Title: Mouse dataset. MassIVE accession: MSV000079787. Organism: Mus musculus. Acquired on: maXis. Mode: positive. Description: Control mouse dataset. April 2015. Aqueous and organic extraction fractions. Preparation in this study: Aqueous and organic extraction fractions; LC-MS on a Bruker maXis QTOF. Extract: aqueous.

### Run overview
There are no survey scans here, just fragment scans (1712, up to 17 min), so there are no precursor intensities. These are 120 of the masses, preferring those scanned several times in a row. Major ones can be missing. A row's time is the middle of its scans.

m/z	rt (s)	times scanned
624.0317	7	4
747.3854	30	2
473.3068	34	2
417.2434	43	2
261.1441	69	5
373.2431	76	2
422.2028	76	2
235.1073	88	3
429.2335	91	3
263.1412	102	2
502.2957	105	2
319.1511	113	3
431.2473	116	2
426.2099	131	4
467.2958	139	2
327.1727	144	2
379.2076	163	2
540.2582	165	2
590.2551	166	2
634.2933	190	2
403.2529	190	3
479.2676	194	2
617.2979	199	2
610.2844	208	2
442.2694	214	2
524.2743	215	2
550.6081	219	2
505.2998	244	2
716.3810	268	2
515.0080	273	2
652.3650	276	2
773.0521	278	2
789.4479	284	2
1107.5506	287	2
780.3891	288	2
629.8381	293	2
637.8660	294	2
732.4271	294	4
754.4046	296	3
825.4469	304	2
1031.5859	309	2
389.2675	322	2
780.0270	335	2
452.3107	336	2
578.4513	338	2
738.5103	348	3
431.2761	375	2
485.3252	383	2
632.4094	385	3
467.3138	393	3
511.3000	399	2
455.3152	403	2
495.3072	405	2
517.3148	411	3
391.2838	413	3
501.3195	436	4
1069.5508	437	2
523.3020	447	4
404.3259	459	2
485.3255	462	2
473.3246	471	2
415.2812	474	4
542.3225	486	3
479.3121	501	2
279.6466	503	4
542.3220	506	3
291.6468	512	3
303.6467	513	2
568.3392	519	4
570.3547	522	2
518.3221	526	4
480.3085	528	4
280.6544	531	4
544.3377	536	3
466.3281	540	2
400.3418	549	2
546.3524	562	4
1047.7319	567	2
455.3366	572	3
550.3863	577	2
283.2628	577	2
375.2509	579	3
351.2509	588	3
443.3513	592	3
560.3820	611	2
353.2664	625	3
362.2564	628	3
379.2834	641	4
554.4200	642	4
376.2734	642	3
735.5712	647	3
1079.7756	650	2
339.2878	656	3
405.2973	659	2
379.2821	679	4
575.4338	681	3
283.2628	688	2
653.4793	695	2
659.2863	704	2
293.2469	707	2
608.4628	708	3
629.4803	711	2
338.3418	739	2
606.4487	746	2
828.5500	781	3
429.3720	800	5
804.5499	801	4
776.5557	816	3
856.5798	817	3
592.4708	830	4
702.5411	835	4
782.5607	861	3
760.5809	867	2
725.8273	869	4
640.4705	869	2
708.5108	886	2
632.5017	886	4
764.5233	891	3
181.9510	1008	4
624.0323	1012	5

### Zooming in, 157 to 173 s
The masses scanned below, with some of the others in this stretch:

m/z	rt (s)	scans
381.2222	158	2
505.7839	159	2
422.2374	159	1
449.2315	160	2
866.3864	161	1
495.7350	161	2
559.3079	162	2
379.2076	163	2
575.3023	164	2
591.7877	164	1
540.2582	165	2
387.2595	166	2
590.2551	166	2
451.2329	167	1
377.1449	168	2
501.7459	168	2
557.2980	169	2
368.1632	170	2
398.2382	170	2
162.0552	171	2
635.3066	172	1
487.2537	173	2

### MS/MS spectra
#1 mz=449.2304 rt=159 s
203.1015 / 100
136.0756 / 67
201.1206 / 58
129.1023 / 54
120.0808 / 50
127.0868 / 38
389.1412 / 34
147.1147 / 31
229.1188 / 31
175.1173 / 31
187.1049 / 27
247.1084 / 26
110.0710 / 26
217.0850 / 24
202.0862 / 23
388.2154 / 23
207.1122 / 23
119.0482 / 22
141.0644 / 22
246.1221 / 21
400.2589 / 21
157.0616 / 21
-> Fragments with one fitting formula: 120.0808 C8H10N+.

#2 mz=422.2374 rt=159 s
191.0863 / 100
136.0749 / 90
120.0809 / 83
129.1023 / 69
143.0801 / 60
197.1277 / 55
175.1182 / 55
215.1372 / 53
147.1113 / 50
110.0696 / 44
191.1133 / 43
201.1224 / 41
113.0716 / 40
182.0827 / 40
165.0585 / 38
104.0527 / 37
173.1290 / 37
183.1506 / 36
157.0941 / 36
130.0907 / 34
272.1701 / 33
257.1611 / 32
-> Fragments with one fitting formula: 120.0809 C8H10N+, 113.0716 C5H9N2O+.

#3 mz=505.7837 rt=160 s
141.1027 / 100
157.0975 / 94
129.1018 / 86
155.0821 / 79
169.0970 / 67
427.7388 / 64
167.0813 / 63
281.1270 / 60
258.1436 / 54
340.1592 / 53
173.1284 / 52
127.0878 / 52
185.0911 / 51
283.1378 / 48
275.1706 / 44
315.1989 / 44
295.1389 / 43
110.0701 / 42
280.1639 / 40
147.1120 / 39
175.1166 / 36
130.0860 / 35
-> Mass differences fit C6H6 to 427.7388. Fragments with one fitting formula: 147.1120 C6H15N2O2+, 141.1027 C7H13N2O+.

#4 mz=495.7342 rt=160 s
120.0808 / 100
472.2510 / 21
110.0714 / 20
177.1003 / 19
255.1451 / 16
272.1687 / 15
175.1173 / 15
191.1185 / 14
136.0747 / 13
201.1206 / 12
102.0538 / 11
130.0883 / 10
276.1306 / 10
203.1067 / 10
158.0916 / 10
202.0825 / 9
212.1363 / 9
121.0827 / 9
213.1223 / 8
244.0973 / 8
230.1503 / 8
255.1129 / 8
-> Fragments with one fitting formula: 120.0808 C8H10N+, 102.0538 C4H8NO2+.

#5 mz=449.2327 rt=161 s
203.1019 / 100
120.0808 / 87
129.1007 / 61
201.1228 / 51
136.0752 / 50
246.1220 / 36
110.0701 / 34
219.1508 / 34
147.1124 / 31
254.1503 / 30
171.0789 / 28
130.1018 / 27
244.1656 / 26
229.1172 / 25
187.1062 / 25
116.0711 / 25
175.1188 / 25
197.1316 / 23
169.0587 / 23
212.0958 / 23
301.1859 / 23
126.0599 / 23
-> Fragments with one fitting formula: 147.1124 C6H15N2O2+, 120.0808 C8H10N+, 116.0711 C5H10NO2+.

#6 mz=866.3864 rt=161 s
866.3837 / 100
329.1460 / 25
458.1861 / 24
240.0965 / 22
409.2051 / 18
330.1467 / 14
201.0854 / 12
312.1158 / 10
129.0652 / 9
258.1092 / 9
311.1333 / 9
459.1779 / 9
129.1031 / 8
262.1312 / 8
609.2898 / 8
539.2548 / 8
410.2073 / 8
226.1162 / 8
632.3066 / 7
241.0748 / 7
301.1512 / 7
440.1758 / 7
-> Fragments with one fitting formula: 129.1031 C6H13N2O+, 129.0652 C5H9N2O2+.

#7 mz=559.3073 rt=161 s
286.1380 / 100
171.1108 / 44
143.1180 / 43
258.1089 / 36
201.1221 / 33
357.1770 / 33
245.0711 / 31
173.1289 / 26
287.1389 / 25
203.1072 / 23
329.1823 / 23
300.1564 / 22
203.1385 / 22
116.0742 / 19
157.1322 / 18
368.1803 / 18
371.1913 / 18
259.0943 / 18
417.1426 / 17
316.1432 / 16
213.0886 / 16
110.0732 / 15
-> No annotation.

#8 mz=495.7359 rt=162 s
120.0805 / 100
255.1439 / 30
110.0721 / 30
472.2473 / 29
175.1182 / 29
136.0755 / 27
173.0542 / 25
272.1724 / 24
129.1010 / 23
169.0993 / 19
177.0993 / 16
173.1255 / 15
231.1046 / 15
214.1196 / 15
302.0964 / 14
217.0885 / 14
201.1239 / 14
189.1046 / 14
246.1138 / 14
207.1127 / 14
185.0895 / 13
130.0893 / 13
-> Fragments with one fitting formula: 173.0542 C6H9N2O4+, 120.0805 C8H10N+.

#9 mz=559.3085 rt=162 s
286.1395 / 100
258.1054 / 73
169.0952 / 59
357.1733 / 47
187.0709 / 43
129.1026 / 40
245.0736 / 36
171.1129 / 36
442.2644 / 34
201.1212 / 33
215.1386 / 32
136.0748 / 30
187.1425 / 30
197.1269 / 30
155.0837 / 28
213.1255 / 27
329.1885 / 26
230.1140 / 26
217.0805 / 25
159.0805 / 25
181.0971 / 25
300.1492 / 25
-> Fragments with one fitting formula: 129.1026 C6H13N2O+.

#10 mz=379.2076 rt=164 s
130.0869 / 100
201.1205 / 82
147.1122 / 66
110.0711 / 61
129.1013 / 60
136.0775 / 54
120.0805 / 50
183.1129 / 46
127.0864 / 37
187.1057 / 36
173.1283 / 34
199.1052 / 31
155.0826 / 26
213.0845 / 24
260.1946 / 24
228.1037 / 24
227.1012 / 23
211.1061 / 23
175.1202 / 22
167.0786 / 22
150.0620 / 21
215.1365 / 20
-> Fragments with one fitting formula: 147.1122 C6H15N2O2+, 130.0869 C6H12NO2+, 120.0805 C8H10N+.

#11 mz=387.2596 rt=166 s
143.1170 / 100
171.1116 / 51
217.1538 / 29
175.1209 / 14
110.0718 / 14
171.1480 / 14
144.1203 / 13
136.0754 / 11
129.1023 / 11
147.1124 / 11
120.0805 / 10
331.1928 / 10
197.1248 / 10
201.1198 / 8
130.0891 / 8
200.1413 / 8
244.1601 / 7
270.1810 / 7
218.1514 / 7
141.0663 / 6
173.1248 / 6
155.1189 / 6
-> C18H35N4O5+; most likely C18H34N4O5 as [M+H]+. No structure assigned.
Ranked candidates for C18H34N4O5 [M+H]+: CC(N)C(=O)NC(C(=O)NC(C(=O)NC(C(=O)O)C(C)C)C(C)C)C(C)C (in silico) (0.16) | not listed (0.84)
Peak assignments: 110.0718 C5H8N3+ | 120.0805 C8H10N+ | 129.1023 C6H13N2O+ | 136.0754 C8H10NO+ | 141.0663 C6H9N2O2+ | 143.1170 C7H15N2O+ | 147.1124 C6H15N2O2+ | 155.1189 C8H15N2O+ | 171.1116 C8H15N2O2+ | 171.1480 C9H19N2O+ | 197.1248 C5H17N4O4+ | 217.1538 C10H21N2O3+ | 270.1810 C13H24N3O3+

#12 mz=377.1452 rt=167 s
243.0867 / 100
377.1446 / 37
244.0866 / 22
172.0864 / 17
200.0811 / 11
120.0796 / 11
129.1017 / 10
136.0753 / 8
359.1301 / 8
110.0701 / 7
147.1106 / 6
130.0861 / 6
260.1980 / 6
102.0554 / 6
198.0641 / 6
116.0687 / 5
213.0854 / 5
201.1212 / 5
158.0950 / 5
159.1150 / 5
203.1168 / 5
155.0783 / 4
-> Tentatively Riboflavin, Cc1cc2nc3c(=O)[nH]c(=O)nc-3n(CC(O)C(O)C(O)CO)c2cc1C (C17H20N4O6, [M+H]+). A better scan would help confirm this.
Ranked candidates for C17H20N4O6 [M+H]+: Riboflavin, Cc1cc2nc3c(=O)[nH]c(=O)nc-3n(CC(O)C(O)C(O)CO)c2cc1C (0.63) | Cc1cc2nc(-c3nnco3)c(=O)n(CC(O)C(O)C(O)CO)c2cc1C (0.07) | Cc1cc2nc3[nH]c(=O)n(CC(O)C(O)C(O)CO)c(=O)c3nc2cc1C (0.05) | Cc1cccc2c1nc1c(=O)n(C)c(=O)nc-1n2CC(O)C(O)C(O)CO (0.05) | not listed (0.20)
Peak assignments: 102.0554 C4H8NO2+ | 110.0701 C5H8N3+ | 120.0796 C8H10N+ | 129.1017 C6H13N2O+ | 130.0861 C6H12NO2+ | 136.0753 C8H10NO+ | 172.0864 C10H10N3+ | 200.0811 C11H10N3O+ | 203.1168 C12H15N2O+ | 213.0854 C9H13N2O4+ | 244.0866 C16H10N3+ | 377.1446 C17H21N4O6+ (precursor)

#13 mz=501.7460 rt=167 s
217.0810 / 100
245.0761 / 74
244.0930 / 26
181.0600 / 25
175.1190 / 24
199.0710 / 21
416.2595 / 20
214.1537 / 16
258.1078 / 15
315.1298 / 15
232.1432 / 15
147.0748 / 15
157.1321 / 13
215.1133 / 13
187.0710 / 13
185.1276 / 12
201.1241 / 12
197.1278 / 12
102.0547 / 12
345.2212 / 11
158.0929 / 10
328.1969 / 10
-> Fragments with one fitting formula: 102.0547 C4H8NO2+.

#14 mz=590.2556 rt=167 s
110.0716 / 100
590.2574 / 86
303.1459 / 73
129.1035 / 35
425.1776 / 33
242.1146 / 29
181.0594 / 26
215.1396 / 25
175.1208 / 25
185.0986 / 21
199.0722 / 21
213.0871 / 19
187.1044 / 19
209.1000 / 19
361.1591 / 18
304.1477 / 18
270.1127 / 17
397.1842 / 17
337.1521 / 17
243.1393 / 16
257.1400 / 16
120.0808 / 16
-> C26H36N7O9+; most likely C26H35N7O9 as [M+H]+. No structure assigned. A better scan would help confirm this.
Ranked candidates for C26H35N7O9 [M+H]+: CC(NC(=O)C(CO)NC(=O)C(N)CCC(=O)O)C(=O)NC(Cc1cnc[nH]1)C(=O)NC(Cc1ccccc1)C(=O)O (in silico) (0.19) | not listed (0.81)
Peak assignments: 110.0716 C5H8N3+ | 120.0808 C8H10N+ | 215.1396 C10H19N2O3+ | 270.1127 C16H16NO3+ | 303.1459 C15H19N4O3+

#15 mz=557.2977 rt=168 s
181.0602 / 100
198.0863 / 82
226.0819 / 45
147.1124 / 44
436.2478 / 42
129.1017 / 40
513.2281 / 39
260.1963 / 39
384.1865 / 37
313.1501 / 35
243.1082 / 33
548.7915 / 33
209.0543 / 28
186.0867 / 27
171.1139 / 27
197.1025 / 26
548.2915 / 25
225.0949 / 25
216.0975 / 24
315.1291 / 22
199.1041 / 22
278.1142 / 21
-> Fragments with one fitting formula: 147.1124 C6H15N2O2+.

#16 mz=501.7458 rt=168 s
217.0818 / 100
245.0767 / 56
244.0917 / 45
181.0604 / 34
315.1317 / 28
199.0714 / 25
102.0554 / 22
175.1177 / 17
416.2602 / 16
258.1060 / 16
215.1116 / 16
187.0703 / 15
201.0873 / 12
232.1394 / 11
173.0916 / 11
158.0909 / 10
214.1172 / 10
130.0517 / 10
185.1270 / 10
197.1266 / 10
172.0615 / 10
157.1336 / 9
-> Fragments with one fitting formula: 102.0554 C4H8NO2+.

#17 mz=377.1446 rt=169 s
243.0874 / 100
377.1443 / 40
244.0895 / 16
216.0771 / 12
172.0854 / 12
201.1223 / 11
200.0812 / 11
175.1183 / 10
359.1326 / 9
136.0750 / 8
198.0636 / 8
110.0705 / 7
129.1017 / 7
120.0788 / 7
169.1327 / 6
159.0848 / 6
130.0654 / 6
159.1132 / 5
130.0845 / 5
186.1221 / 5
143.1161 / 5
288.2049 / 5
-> Likely Riboflavin, Cc1cc2nc3c(=O)[nH]c(=O)nc-3n(CC(O)C(O)C(O)CO)c2cc1C (C17H20N4O6, [M+H]+).
Ranked candidates for C17H20N4O6 [M+H]+: Riboflavin, Cc1cc2nc3c(=O)[nH]c(=O)nc-3n(CC(O)C(O)C(O)CO)c2cc1C (0.70) | Cc1cc2nc(-c3nnco3)c(=O)n(CC(O)C(O)C(O)CO)c2cc1C (0.07) | Cc1cc2nc3[nH]c(=O)n(CC(O)C(O)C(O)CO)c(=O)c3nc2cc1C (0.05) | Cc1cccc2c1nc1c(=O)n(C)c(=O)nc-1n2CC(O)C(O)C(O)CO (0.04) | not listed (0.14)
Peak assignments: 110.0705 C5H8N3+ | 129.1017 C6H13N2O+ | 130.0654 C9H8N+ | 136.0750 C8H10NO+ | 159.1132 C7H15N2O2+ | 169.1327 C9H17N2O+ | 175.1183 C6H15N4O2+ | 200.0812 C11H10N3O+ | 201.1223 C9H17N2O3+ | 216.0771 C11H10N3O2+ | 359.1326 C17H19N4O5+ (loss of H2O) | 377.1443 C17H21N4O6+ (precursor)

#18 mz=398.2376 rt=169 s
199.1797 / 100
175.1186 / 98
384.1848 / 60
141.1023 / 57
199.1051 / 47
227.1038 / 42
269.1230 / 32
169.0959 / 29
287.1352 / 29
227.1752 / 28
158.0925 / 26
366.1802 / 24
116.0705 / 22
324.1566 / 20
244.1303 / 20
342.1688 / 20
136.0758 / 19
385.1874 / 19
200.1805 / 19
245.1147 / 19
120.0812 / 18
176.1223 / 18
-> Fragments with one fitting formula: 120.0812 C8H10N+, 116.0705 C5H10NO2+.

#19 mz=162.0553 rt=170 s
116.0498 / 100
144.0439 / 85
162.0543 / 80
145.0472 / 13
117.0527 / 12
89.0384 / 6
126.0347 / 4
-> C9H8NO2+; most likely C9H7NO2 as [M+H]+. No structure assigned.
Ranked candidates for C9H7NO2 [M+H]+: 2,4-Quinolinediol, Oc1cc(O)c2ccccc2n1 (0.21) | 2,8-Quinolinediol, O=c1ccc2cccc(O)c2[nH]1 (0.06) | quinoline-2,6-diol, Oc1ccc2nc(O)ccc2c1 (0.04) | 7-hydroxy-1H-quinolin-2-one, O=c1ccc2ccc(O)cc2[nH]1 (0.04) | not listed (0.65)
Peak assignments: 89.0384 C7H5+ (loss of C2H3NO2) | 116.0498 C8H6N+ (loss of CH2O2) | 144.0439 C9H6NO+ (loss of H2O) | 162.0543 C9H8NO2+ (precursor)

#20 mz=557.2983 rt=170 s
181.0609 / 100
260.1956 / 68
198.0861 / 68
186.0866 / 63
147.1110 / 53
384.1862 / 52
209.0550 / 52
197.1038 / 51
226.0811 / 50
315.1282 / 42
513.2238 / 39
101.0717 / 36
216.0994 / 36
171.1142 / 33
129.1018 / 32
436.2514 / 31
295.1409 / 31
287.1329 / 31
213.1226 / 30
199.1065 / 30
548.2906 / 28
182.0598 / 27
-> Fragments with one fitting formula: 101.0717 C4H9N2O+.

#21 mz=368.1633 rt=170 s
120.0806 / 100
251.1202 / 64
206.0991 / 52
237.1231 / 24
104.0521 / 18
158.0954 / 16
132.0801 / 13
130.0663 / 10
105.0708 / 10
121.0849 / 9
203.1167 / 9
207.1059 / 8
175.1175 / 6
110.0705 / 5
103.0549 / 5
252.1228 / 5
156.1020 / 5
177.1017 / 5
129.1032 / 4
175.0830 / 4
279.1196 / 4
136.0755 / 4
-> C17H26N3O4S+; most likely C17H25N3O4S as [M+H]+. No structure assigned.
Ranked candidates for C17H25N3O4S [M+H]+: Met-Phe-Ala, CSCCC(N)C(=O)NC(Cc1ccccc1)C(=O)NC(C)C(=O)O (0.47) | not listed (0.53)
Peak assignments: 103.0549 C8H7+ | 104.0521 C4H10NS+ | 105.0708 C8H9+ | 110.0705 C5H8N3+ | 120.0806 C8H10N+ | 129.1032 C6H13N2O+ | 132.0801 C9H10N+ | 136.0755 C8H10NO+ | 156.1020 C8H14NO2+ | 158.0954 C11H12N+ | 177.1017 C10H13N2O+ | 203.1167 C12H15N2O+ | 206.0991 C12H16NS+ | 207.1059 C9H19O3S+ | 237.1231 C12H17N2O3+ | 251.1202 C13H19N2OS+

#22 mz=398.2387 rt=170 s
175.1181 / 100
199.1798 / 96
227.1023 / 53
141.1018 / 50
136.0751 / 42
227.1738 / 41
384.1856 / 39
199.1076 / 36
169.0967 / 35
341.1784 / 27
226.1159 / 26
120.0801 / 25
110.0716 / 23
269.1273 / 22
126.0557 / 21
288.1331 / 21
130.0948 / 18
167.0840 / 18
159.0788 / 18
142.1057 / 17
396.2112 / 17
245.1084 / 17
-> Fragments with one fitting formula: 126.0557 C6H8NO2+, 120.0801 C8H10N+.

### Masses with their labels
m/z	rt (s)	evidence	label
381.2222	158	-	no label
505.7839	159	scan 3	no label
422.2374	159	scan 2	no label
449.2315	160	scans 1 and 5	no label
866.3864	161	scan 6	no label
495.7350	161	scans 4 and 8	no label
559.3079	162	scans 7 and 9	no label
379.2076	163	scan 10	no label
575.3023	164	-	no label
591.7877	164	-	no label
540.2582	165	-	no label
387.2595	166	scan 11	probably C18H34N4O5 [M+H]+
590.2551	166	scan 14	probably C26H35N7O9 [M+H]+
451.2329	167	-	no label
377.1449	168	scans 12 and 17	likely Riboflavin, C17H20N4O6 [M+H]+
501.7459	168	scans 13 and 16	no label
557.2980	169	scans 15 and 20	no label
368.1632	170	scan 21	probably C17H25N3O4S [M+H]+
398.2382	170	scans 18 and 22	no label
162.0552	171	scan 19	probably C9H7NO2 [M+H]+
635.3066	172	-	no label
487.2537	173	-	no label